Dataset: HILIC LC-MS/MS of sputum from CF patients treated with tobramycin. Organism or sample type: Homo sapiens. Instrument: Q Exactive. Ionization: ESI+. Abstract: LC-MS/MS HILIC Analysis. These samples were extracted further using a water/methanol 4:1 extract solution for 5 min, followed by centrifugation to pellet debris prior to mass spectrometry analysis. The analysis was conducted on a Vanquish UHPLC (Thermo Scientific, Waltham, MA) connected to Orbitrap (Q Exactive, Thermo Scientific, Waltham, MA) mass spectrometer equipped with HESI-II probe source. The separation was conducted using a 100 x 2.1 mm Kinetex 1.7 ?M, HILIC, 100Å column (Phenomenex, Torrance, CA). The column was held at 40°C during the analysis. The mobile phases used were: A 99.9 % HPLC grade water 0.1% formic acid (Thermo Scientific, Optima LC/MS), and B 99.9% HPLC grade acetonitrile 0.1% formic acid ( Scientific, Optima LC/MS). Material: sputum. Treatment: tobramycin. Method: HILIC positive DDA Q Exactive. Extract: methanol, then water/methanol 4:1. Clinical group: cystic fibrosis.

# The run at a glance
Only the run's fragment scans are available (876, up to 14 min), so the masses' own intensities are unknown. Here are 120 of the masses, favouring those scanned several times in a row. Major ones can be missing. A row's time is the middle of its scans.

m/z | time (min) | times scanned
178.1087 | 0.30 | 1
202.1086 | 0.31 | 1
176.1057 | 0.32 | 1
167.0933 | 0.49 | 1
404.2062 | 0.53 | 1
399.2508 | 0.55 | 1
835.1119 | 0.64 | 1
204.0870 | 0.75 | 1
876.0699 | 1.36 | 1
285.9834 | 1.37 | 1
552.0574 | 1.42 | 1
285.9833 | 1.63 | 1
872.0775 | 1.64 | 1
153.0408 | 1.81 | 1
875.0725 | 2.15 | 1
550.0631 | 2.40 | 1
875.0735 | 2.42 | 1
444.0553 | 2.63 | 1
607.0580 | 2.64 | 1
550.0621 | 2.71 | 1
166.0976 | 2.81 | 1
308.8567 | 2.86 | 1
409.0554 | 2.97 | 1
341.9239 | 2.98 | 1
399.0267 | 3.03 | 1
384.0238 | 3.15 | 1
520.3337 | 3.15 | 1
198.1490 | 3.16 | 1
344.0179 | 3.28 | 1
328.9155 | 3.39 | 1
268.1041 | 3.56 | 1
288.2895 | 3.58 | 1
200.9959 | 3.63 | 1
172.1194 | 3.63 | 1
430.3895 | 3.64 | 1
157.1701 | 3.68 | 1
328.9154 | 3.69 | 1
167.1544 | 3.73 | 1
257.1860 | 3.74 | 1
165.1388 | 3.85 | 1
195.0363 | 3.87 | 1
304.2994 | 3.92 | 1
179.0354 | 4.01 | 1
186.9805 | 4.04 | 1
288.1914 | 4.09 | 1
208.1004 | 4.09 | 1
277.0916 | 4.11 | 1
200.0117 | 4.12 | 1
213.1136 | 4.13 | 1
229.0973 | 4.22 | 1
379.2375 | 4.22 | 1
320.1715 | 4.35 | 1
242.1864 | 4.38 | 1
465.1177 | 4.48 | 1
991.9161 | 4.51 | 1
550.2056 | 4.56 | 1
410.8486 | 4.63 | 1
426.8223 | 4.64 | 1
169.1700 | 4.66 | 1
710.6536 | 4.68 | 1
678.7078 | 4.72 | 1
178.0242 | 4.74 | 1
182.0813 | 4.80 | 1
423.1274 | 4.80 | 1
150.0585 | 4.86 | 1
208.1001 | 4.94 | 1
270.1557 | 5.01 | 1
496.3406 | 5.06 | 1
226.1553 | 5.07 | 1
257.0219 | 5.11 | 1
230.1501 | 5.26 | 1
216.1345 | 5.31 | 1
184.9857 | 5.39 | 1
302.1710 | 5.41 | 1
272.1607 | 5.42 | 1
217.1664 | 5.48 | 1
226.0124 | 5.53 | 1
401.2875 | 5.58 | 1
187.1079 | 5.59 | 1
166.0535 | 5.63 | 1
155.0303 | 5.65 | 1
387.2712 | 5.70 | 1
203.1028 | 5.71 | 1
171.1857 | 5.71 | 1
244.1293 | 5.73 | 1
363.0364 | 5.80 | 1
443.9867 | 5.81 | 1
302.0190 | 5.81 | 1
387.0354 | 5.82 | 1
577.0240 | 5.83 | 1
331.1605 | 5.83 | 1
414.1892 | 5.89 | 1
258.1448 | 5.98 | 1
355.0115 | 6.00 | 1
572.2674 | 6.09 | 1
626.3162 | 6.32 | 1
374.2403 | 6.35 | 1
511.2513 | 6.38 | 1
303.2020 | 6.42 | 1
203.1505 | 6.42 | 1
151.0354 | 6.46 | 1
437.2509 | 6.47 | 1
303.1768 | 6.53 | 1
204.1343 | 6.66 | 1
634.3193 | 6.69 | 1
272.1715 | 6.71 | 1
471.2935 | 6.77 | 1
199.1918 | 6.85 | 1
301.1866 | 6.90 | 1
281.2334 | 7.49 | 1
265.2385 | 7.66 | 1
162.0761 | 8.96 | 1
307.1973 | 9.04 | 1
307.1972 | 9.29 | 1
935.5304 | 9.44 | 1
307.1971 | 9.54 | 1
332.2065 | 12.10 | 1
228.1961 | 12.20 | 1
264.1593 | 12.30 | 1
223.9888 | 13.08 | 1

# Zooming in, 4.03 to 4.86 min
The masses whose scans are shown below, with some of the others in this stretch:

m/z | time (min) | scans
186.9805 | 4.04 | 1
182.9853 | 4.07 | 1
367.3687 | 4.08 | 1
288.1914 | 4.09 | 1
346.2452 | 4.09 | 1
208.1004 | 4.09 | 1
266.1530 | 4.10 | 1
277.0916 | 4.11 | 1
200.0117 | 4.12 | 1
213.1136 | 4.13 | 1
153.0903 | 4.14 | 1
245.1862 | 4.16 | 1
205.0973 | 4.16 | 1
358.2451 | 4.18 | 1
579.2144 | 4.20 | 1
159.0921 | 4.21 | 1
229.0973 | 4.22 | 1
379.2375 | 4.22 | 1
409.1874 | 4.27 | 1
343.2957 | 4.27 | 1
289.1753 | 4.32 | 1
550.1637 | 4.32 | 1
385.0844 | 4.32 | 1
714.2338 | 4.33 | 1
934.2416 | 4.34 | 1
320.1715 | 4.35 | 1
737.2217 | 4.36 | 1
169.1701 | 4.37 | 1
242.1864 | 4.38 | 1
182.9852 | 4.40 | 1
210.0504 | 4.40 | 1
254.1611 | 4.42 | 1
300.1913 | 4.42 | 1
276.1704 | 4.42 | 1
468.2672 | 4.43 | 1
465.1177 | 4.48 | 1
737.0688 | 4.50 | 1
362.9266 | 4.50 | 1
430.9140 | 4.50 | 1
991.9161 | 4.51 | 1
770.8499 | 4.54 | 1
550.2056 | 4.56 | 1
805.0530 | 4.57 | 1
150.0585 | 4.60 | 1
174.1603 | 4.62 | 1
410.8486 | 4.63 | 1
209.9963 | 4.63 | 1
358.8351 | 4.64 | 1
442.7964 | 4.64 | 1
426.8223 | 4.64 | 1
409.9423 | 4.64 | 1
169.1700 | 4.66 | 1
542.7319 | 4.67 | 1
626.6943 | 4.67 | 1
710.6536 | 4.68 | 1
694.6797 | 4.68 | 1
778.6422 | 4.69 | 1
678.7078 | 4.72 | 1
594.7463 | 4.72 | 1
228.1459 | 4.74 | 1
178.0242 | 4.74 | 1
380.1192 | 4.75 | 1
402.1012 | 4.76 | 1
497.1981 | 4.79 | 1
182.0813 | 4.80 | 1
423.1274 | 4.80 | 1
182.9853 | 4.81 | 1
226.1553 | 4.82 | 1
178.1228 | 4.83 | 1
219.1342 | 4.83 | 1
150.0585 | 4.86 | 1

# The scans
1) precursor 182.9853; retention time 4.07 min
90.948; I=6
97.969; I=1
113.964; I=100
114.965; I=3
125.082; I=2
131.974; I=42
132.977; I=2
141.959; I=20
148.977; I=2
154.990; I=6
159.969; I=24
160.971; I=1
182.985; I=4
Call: Reads as inorganic or metal-containing ion.

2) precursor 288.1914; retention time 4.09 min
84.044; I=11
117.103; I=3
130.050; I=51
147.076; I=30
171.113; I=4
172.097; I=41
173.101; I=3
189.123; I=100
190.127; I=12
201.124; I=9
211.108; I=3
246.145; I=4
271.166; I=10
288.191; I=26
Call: Tentative composition C13H26N3O4+. Likely class: Carboxylic acids and derivatives.
Annotated peaks:
84.044 C4H6NO+
130.050 C5H8NO3+
147.076 C5H11N2O3+
172.097 C8H14NO3+
189.123 C8H17N2O3+ (loss of C5H9NO)
201.124 C9H17N2O3+ (loss of C4H9NO)
271.166 C13H23N2O4+ (loss of NH3)
288.191 precursor

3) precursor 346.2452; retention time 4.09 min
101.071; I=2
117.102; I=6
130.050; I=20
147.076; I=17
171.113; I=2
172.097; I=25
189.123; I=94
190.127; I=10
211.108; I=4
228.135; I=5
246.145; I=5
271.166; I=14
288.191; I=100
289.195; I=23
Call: Formula candidates: C15H32N5O4+, score 0.59. Top candidate: [M+H]+ of C15H31N5O4. If C15H32N5O4+: fragment formulas: 288.191 C13H26N3O4+, 271.166 C13H23N2O4+, 246.145 C10H20N3O4+, 228.135 C10H18N3O3+, 189.123 C8H17N2O3+, 172.097 C8H14NO3+, 147.076 C5H11N2O3+, 130.050 C5H8NO3+, 117.102 C5H13N2O+. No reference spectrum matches.

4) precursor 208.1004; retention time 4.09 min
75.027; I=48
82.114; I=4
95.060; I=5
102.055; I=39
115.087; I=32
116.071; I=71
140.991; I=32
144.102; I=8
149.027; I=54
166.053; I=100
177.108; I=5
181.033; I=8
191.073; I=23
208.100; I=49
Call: Composition C8H18NO3S+; not identified further.
Annotated peaks:
75.027 C3H7S+
102.055 C4H8NO2+
116.071 C5H10NO2+ (loss of C3H8OS)
144.102 C7H14NO2+ (loss of CH4OS)
149.027 C5H9O3S+ (loss of C3H9N)
166.053 C5H12NO3S+ (loss of C3H6)
191.073 C8H15O3S+ (loss of NH3)
208.100 precursor

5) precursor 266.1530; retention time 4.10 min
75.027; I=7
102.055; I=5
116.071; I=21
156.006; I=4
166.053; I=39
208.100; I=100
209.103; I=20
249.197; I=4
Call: Small ions: 116.071 C5H10NO2+. Formula candidates: C10H24N3O3S+, score 0.44. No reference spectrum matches.

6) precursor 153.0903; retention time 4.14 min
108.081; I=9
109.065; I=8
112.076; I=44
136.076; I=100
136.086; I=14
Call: Small ions: 136.086 C7H10N3+, 112.076 C6H10NO+, 109.065 C7H9O+, 108.081 C7H10N+. Formula: undetermined. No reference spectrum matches.

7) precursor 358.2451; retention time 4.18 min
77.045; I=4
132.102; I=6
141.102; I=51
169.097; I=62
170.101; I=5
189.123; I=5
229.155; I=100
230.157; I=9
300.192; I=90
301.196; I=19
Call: Formula candidates: C16H32N5O4+, score 0.64. Top candidate: [M+H]+ of C16H31N5O4. If C16H32N5O4+: assigned ions: 300.192 C14H26N3O4+, 229.155 C11H21N2O3+, 189.123 C8H17N2O3+, 169.097 C8H13N2O2+, 141.102 C7H13N2O+, 132.102 C6H14NO2+. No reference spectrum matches.

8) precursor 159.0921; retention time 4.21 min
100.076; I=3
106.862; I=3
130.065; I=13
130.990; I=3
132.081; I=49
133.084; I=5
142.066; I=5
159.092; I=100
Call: C10H11N2+; most likely C10H10N2 as [M+H]+. No structure assigned.
Ranked candidates for C10H10N2 [M+H]+:
1,2,3,4-tetrahydropyrrolo[2,3-b]indole, c1ccc2c3c([nH]c2c1)NCC3 0.15
other 0.85
Annotated peaks:
130.065 C9H8N+ (loss of CH3N)
132.081 C9H10N+ (loss of HCN)
142.066 C10H8N+ (loss of NH3)
159.092 precursor

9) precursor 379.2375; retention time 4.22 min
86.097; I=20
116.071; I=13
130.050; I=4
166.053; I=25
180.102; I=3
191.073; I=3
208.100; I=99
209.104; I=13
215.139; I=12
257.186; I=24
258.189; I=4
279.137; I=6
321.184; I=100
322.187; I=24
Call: Formula candidates: C24H31N2O2+, score 0.57. Top candidate: [M+H]+ of C24H30N2O2. If C24H31N2O2+: assigned product ions: 321.184 C22H25O2+, 279.137 C19H19O2+, 116.071 C5H10NO2+, 86.097 C5H12N+. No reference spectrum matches.

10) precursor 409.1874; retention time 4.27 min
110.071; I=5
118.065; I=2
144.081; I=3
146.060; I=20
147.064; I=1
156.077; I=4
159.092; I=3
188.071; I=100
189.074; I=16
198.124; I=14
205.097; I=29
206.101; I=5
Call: Composition C22H25N4O4+; not identified further. Likely class: Indoles and derivatives.
Annotated peaks:
110.071 C5H8N3+
146.060 C9H8NO+
156.077 C6H10N3O2+
188.071 C11H10NO2+
198.124 C9H16N3O2+
205.097 C11H13N2O2+

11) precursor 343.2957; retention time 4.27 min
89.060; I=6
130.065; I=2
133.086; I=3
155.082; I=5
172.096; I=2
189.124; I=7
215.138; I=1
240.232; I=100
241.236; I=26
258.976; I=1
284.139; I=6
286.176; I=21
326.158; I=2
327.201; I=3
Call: Composition C19H39N2O3+; not identified further. Likely class: Carboxylic acids and derivatives.
Annotated peaks:
155.082 C7H11N2O2+
189.124 C8H17N2O3+
240.232 C15H30NO+

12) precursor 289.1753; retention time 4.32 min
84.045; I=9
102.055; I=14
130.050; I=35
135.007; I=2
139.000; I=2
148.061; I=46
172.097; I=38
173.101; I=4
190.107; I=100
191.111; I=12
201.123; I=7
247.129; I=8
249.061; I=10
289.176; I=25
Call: Formula candidates: C13H25N2O5+, score 0.53. Top candidate: [M+H]+ of C13H24N2O5. If C13H25N2O5+: peaks explained: 247.129 C10H19N2O5+, 201.123 C9H17N2O3+, 190.107 C8H16NO4+, 172.097 C8H14NO3+, 148.061 C5H10NO4+, 130.050 C5H8NO3+, 102.055 C4H8NO2+, 84.045 C4H6NO+. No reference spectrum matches.

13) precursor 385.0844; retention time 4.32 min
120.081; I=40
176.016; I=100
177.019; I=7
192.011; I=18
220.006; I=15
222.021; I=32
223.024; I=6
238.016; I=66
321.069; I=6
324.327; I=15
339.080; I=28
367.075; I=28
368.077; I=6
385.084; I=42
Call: Mass differences fit H2O to 367.075. Small ions: 120.081 C8H10N+. Often a marker: 120.081 (phenylalanine immonium); isomers are possible. Formula: undetermined. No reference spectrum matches.

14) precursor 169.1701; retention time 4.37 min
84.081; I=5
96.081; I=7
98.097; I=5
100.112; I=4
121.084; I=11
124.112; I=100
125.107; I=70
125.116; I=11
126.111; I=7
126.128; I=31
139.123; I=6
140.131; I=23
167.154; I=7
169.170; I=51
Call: C10H21N2+; most likely C10H20N2 as [M+H]+. No structure assigned.
Annotated peaks:
84.081 C5H10N+ (loss of C5H11N)
96.081 C6H10N+ (loss of C4H11N)
98.097 C6H12N+ (loss of C4H9N)
124.112 C8H14N+ (loss of C2H7N)
125.107 C7H13N2+ (loss of C3H8)
126.128 C8H16N+ (loss of C2H5N)
139.123 C8H15N2+ (loss of C2H6)
169.170 precursor

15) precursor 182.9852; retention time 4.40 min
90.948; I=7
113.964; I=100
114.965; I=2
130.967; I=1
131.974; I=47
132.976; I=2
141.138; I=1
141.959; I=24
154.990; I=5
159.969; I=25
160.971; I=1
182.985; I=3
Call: Reads as inorganic or metal-containing ion.

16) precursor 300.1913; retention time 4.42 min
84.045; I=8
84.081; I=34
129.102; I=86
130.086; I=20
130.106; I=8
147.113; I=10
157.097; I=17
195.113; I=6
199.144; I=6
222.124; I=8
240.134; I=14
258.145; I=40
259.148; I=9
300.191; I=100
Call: Tentative composition C14H26N3O4+. Likely class: Carboxylic acids and derivatives.
Annotated peaks:
84.045 C4H6NO+
84.081 C5H10N+
129.102 C6H13N2O+
130.086 C6H12NO2+
147.113 C6H15N2O2+
157.097 C7H13N2O2+
195.113 C10H15N2O2+
199.144 C10H19N2O2+
222.124 C11H16N3O2+
240.134 C11H18N3O3+ (loss of C3H8O)
258.145 C11H20N3O4+ (loss of C3H6)
300.191 precursor

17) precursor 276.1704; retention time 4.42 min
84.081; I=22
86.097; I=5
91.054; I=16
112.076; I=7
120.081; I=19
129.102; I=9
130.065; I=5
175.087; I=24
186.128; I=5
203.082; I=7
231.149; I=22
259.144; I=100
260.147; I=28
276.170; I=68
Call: Composition C15H22N3O2+; not identified further. Likely class: Carboxylic acids and derivatives.
Ranked candidates for C15H21N3O2 [M+H]+:
3-(4-aminobutyl)-6-benzylpiperazine-2,5-dione, NCCCCC1NC(=O)C(Cc2ccccc2)NC1=O 0.41
other 0.59
Annotated peaks:
84.081 C5H10N+
86.097 C5H12N+
91.054 C7H7+
112.076 C6H10NO+
120.081 C8H10N+
129.102 C6H13N2O+
130.065 C9H8N+
175.087 C10H11N2O+
186.128 C13H16N+ (loss of C2H6N2O2)
203.082 C11H11N2O2+ (loss of C4H11N)
231.149 C14H19N2O+ (loss of CH3NO)
259.144 C15H19N2O2+ (loss of NH3)
276.170 precursor

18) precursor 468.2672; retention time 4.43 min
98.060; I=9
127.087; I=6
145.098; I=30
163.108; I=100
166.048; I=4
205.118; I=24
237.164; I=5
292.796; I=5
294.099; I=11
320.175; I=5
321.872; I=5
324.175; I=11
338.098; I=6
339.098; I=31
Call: C18H38N5O9+; most likely C18H37N5O9 as [M+H]+. No structure assigned. Likely class: Organooxygen compounds.
Annotated peaks:
98.060 C5H8NO+
127.087 C6H11N2O+
145.098 C6H13N2O2+
163.108 C6H15N2O3+
205.118 C8H17N2O4+
324.175 C12H26N3O7+

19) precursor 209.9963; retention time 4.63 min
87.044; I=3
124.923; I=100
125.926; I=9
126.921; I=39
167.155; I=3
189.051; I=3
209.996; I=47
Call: Reads as inorganic or metal-containing ion.

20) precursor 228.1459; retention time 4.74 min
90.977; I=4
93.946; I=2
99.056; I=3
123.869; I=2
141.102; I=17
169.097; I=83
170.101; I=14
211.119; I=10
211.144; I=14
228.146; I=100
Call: C9H18N5O2+; most likely C9H17N5O2 as [M+H]+. No structure assigned. Likely class: Carboxylic acids and derivatives.
Ranked candidates for C9H17N5O2 [M+H]+:
CC1NC(=O)C(CCCNC(=N)N)NC1=O (in silico) 0.15
other 0.85
Annotated peaks:
141.102 C7H13N2O+ (loss of C2H5N3O)
169.097 C8H13N2O2+ (loss of CH5N3)
211.119 C9H15N4O2+ (loss of NH3)
228.146 precursor

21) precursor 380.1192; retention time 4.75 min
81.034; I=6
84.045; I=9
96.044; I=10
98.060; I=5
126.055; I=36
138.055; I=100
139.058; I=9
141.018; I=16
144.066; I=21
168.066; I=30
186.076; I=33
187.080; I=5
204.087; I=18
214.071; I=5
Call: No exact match. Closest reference: Glycan Lacto-N-biose, CC(=O)NC1C(O)OC(CO)C(O)C1OC1OC(CO)C(O)C(O)C1O ([M+H]+ 384.1500), shifted by -4.0313 (-H4). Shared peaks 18, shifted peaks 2. That gives C14H21NO11 ([M+H]+). Suggests four fewer hydrogens (two more double bonds or rings). Treat the relationship as a lead only.
Annotated peaks:
84.045 C4H6NO+
96.044 C5H6NO+
98.060 C5H8NO+
126.055 C6H8NO2+
138.055 C7H8NO2+
144.066 C6H10NO3+
168.066 C8H10NO3+
186.076 C8H12NO4+
204.087 C8H14NO5+

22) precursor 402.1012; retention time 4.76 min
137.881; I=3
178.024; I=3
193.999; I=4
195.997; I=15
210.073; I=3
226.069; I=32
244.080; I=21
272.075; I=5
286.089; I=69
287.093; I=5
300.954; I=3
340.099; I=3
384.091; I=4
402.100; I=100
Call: Appears at about the same time as scan 21, and together they fit one molecule, C14H21NO11, as [M+H]+ there and [M+Na]+ here. The ion is then C14H21NNaO11+.
Ranked candidates for C14H21NO11 [M+Na]+:
CC(=O)NC1C(O)OC(CO)C(O)C1OC1OC(C(=O)O)=CC(O)C1O 0.49
CC(=O)NC(C=O)C(OC1OC(C(=O)O)=CC(O)C1O)C(O)C(O)CO 0.17
CC(=O)NC1C(O)OC(CO)C(OC2OC(C(=O)O)=CC(O)C2O)C1O 0.10
CC(=O)NC(C=O)C(O)C(OC1OC(C(=O)O)=CC(O)C1O)C(O)CO 0.06
CC(=O)NC1C(O)OC(CO)C(OC2OC(OC=O)=CC(O)C2O)C1O 0.03
other 0.15
Annotated peaks:
226.069 C8H13NNaO5+
244.080 C8H15NNaO6+
272.075 C9H15NNaO7+
286.089 C10H17NNaO7+
340.099 C13H19NNaO8+ (loss of CH2O3)
384.091 C14H19NNaO10+ (loss of H2O)
402.100 precursor

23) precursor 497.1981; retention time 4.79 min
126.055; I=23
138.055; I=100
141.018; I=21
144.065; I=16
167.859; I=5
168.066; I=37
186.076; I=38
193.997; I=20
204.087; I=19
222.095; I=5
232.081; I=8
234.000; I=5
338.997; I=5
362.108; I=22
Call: [M+H]+ of C19H32N2O13; probably (NAG)(NAM)-None, CC(=O)NC1C(OC2C(CO)OC(O)C(NC(C)=O)C2OC(C)C(=O)O)OC(CO)C(O)C1O or a near isomer. Likely class: Organooxygen compounds.
Ranked candidates for C19H32N2O13 [M+H]+:
(NAG)(NAM)-None, CC(=O)NC1C(OC2C(CO)OC(O)C(NC(C)=O)C2OC(C)C(=O)O)OC(CO)C(O)C1O 0.23
beta-MurNAc-(1->4)-GlcpNAc, CC(=O)NC1C(O)OC(CO)C(OC2OC(CO)C(O)C(OC(C)C(=O)O)C2NC(C)=O)C1O 0.15
other 0.62
Annotated peaks:
126.055 C6H8NO2+
138.055 C7H8NO2+
141.018 C6H5O4+
144.065 C6H10NO3+
168.066 C8H10NO3+
186.076 C8H12NO4+
204.087 C8H14NO5+
232.081 C9H14NO6+
362.108 C14H20NO10+

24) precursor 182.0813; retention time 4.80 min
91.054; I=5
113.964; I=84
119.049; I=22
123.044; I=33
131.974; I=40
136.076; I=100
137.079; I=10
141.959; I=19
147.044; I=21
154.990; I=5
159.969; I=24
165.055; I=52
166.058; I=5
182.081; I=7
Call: [M+H]+ of C9H11NO3; probably Tyrosine, NC(Cc1ccc(O)cc1)C(=O)O or a near isomer. Likely class: Carboxylic acids and derivatives.
Ranked candidates for C9H11NO3 [M+H]+:
Tyrosine, NC(Cc1ccc(O)cc1)C(=O)O 0.47
other 0.53
Annotated peaks:
91.054 C7H7+ (loss of C2H5NO3)
119.049 C8H7O+ (loss of CH5NO2)
123.044 C7H7O2+ (loss of C2H5NO)
136.076 C8H10NO+ (loss of CH2O2)
147.044 C9H7O2+ (loss of H2O + NH3)
165.055 C9H9O3+ (loss of NH3)
182.081 precursor

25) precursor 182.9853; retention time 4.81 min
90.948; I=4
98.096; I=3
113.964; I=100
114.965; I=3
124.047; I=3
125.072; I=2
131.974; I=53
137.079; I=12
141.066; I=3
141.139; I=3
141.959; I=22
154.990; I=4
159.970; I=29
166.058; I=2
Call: Reads as inorganic or metal-containing ion.

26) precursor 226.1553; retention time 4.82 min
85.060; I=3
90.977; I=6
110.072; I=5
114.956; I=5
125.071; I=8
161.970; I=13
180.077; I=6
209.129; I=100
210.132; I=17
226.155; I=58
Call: Composition C11H20N3O2+; not identified further. A better scan would help confirm this.
Annotated peaks:
110.072 C5H8N3+
125.071 C6H9N2O+
209.129 C11H17N2O2+ (loss of NH3)
226.155 precursor

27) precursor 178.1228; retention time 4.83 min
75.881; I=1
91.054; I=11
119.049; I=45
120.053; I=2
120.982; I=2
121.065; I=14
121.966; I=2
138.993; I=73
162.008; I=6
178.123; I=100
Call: Composition C11H16NO+; not identified further.

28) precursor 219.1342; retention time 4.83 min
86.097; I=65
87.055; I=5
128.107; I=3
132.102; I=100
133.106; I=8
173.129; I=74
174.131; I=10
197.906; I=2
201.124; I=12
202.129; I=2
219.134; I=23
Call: Neutral formula C9H18N2O4 ([M+H]+); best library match Serylleucine, SMILES CC(C)CC(NC(=O)C(N)CO)C(=O)O. Isomers are not excluded. Class: Carboxylic acids and derivatives.
Annotated peaks:
86.097 C5H12N+
87.055 C3H7N2O+
132.102 C6H14NO2+ (loss of C3H5NO2)
173.129 C8H17N2O2+ (loss of CH2O2)
201.124 C9H17N2O3+ (loss of H2O)
219.134 precursor

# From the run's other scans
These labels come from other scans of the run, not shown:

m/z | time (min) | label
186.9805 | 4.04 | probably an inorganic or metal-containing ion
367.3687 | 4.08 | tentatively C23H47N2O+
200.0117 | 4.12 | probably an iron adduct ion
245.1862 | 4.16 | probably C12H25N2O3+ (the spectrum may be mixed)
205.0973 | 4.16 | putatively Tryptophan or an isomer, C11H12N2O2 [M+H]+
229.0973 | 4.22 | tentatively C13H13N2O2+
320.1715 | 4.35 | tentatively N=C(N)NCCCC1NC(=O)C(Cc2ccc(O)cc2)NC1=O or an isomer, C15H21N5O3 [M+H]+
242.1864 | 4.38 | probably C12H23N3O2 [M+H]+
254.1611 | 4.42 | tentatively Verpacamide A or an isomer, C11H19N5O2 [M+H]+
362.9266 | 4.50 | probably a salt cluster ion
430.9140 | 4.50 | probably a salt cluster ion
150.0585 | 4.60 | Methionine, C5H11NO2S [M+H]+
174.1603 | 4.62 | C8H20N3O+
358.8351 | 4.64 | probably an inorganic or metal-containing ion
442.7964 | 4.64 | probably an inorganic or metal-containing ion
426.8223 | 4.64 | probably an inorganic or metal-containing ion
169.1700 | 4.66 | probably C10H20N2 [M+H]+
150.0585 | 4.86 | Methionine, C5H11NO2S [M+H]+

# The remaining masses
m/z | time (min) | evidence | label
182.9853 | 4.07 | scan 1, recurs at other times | probably an inorganic or metal-containing ion (perhaps background, or a peak's tail)
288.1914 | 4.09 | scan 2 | tentatively C13H26N3O4+
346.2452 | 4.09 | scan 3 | not assigned
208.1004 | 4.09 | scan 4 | C8H18NO3S+
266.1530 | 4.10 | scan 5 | not assigned
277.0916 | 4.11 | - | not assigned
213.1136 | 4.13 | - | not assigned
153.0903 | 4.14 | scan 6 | not assigned
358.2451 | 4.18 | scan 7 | not assigned
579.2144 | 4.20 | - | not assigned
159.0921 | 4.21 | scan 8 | probably C10H10N2 [M+H]+
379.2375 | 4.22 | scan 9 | not assigned
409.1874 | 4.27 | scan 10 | C22H25N4O4+
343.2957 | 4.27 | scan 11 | C19H39N2O3+
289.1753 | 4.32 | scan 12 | not assigned
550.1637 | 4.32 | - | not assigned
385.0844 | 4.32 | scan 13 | not assigned
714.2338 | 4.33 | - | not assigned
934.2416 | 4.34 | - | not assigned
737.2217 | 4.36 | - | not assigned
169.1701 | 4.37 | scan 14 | probably C10H20N2 [M+H]+
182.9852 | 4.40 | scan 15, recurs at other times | probably an inorganic or metal-containing ion (perhaps background, or a peak's tail)
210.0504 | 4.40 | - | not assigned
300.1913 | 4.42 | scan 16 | tentatively C14H26N3O4+
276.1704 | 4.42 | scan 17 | C15H22N3O2+
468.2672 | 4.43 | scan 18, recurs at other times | probably C18H37N5O9 [M+H]+ (perhaps background, or a peak's tail)
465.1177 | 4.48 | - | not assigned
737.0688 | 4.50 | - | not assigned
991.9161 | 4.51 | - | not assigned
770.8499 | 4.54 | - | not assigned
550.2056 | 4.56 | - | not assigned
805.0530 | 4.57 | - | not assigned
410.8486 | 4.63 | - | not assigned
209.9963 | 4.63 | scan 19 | probably an inorganic or metal-containing ion
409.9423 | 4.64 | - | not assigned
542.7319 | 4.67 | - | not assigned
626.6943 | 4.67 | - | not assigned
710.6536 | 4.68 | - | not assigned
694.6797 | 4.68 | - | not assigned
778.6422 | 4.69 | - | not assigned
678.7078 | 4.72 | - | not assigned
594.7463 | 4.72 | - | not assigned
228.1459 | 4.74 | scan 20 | probably C9H17N5O2 [M+H]+
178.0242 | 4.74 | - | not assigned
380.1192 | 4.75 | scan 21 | probably C14H21NO11 [M+H]+
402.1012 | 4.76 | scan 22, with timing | probably [M+Na]+ of the molecule that gives 380.1192 (C14H21NO11)
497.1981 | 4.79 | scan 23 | likely (NAG)(NAM)-None or an isomer, C19H32N2O13 [M+H]+
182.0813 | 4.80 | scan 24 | likely Tyrosine or an isomer, C9H11NO3 [M+H]+
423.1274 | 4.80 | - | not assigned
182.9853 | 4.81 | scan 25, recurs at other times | probably an inorganic or metal-containing ion (perhaps background, or a peak's tail)
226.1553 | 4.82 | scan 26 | probably C11H20N3O2+
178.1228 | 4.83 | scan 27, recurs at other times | probably C11H16NO+ (perhaps background, or a peak's tail)
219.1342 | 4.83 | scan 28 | putatively Serylleucine or an isomer, C9H18N2O4 [M+H]+

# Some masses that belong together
- At 4.75 min, 2 masses probably come from one molecule, C14H21NO11: 380.1192 [M+H]+ and 402.1012 [M+Na]+.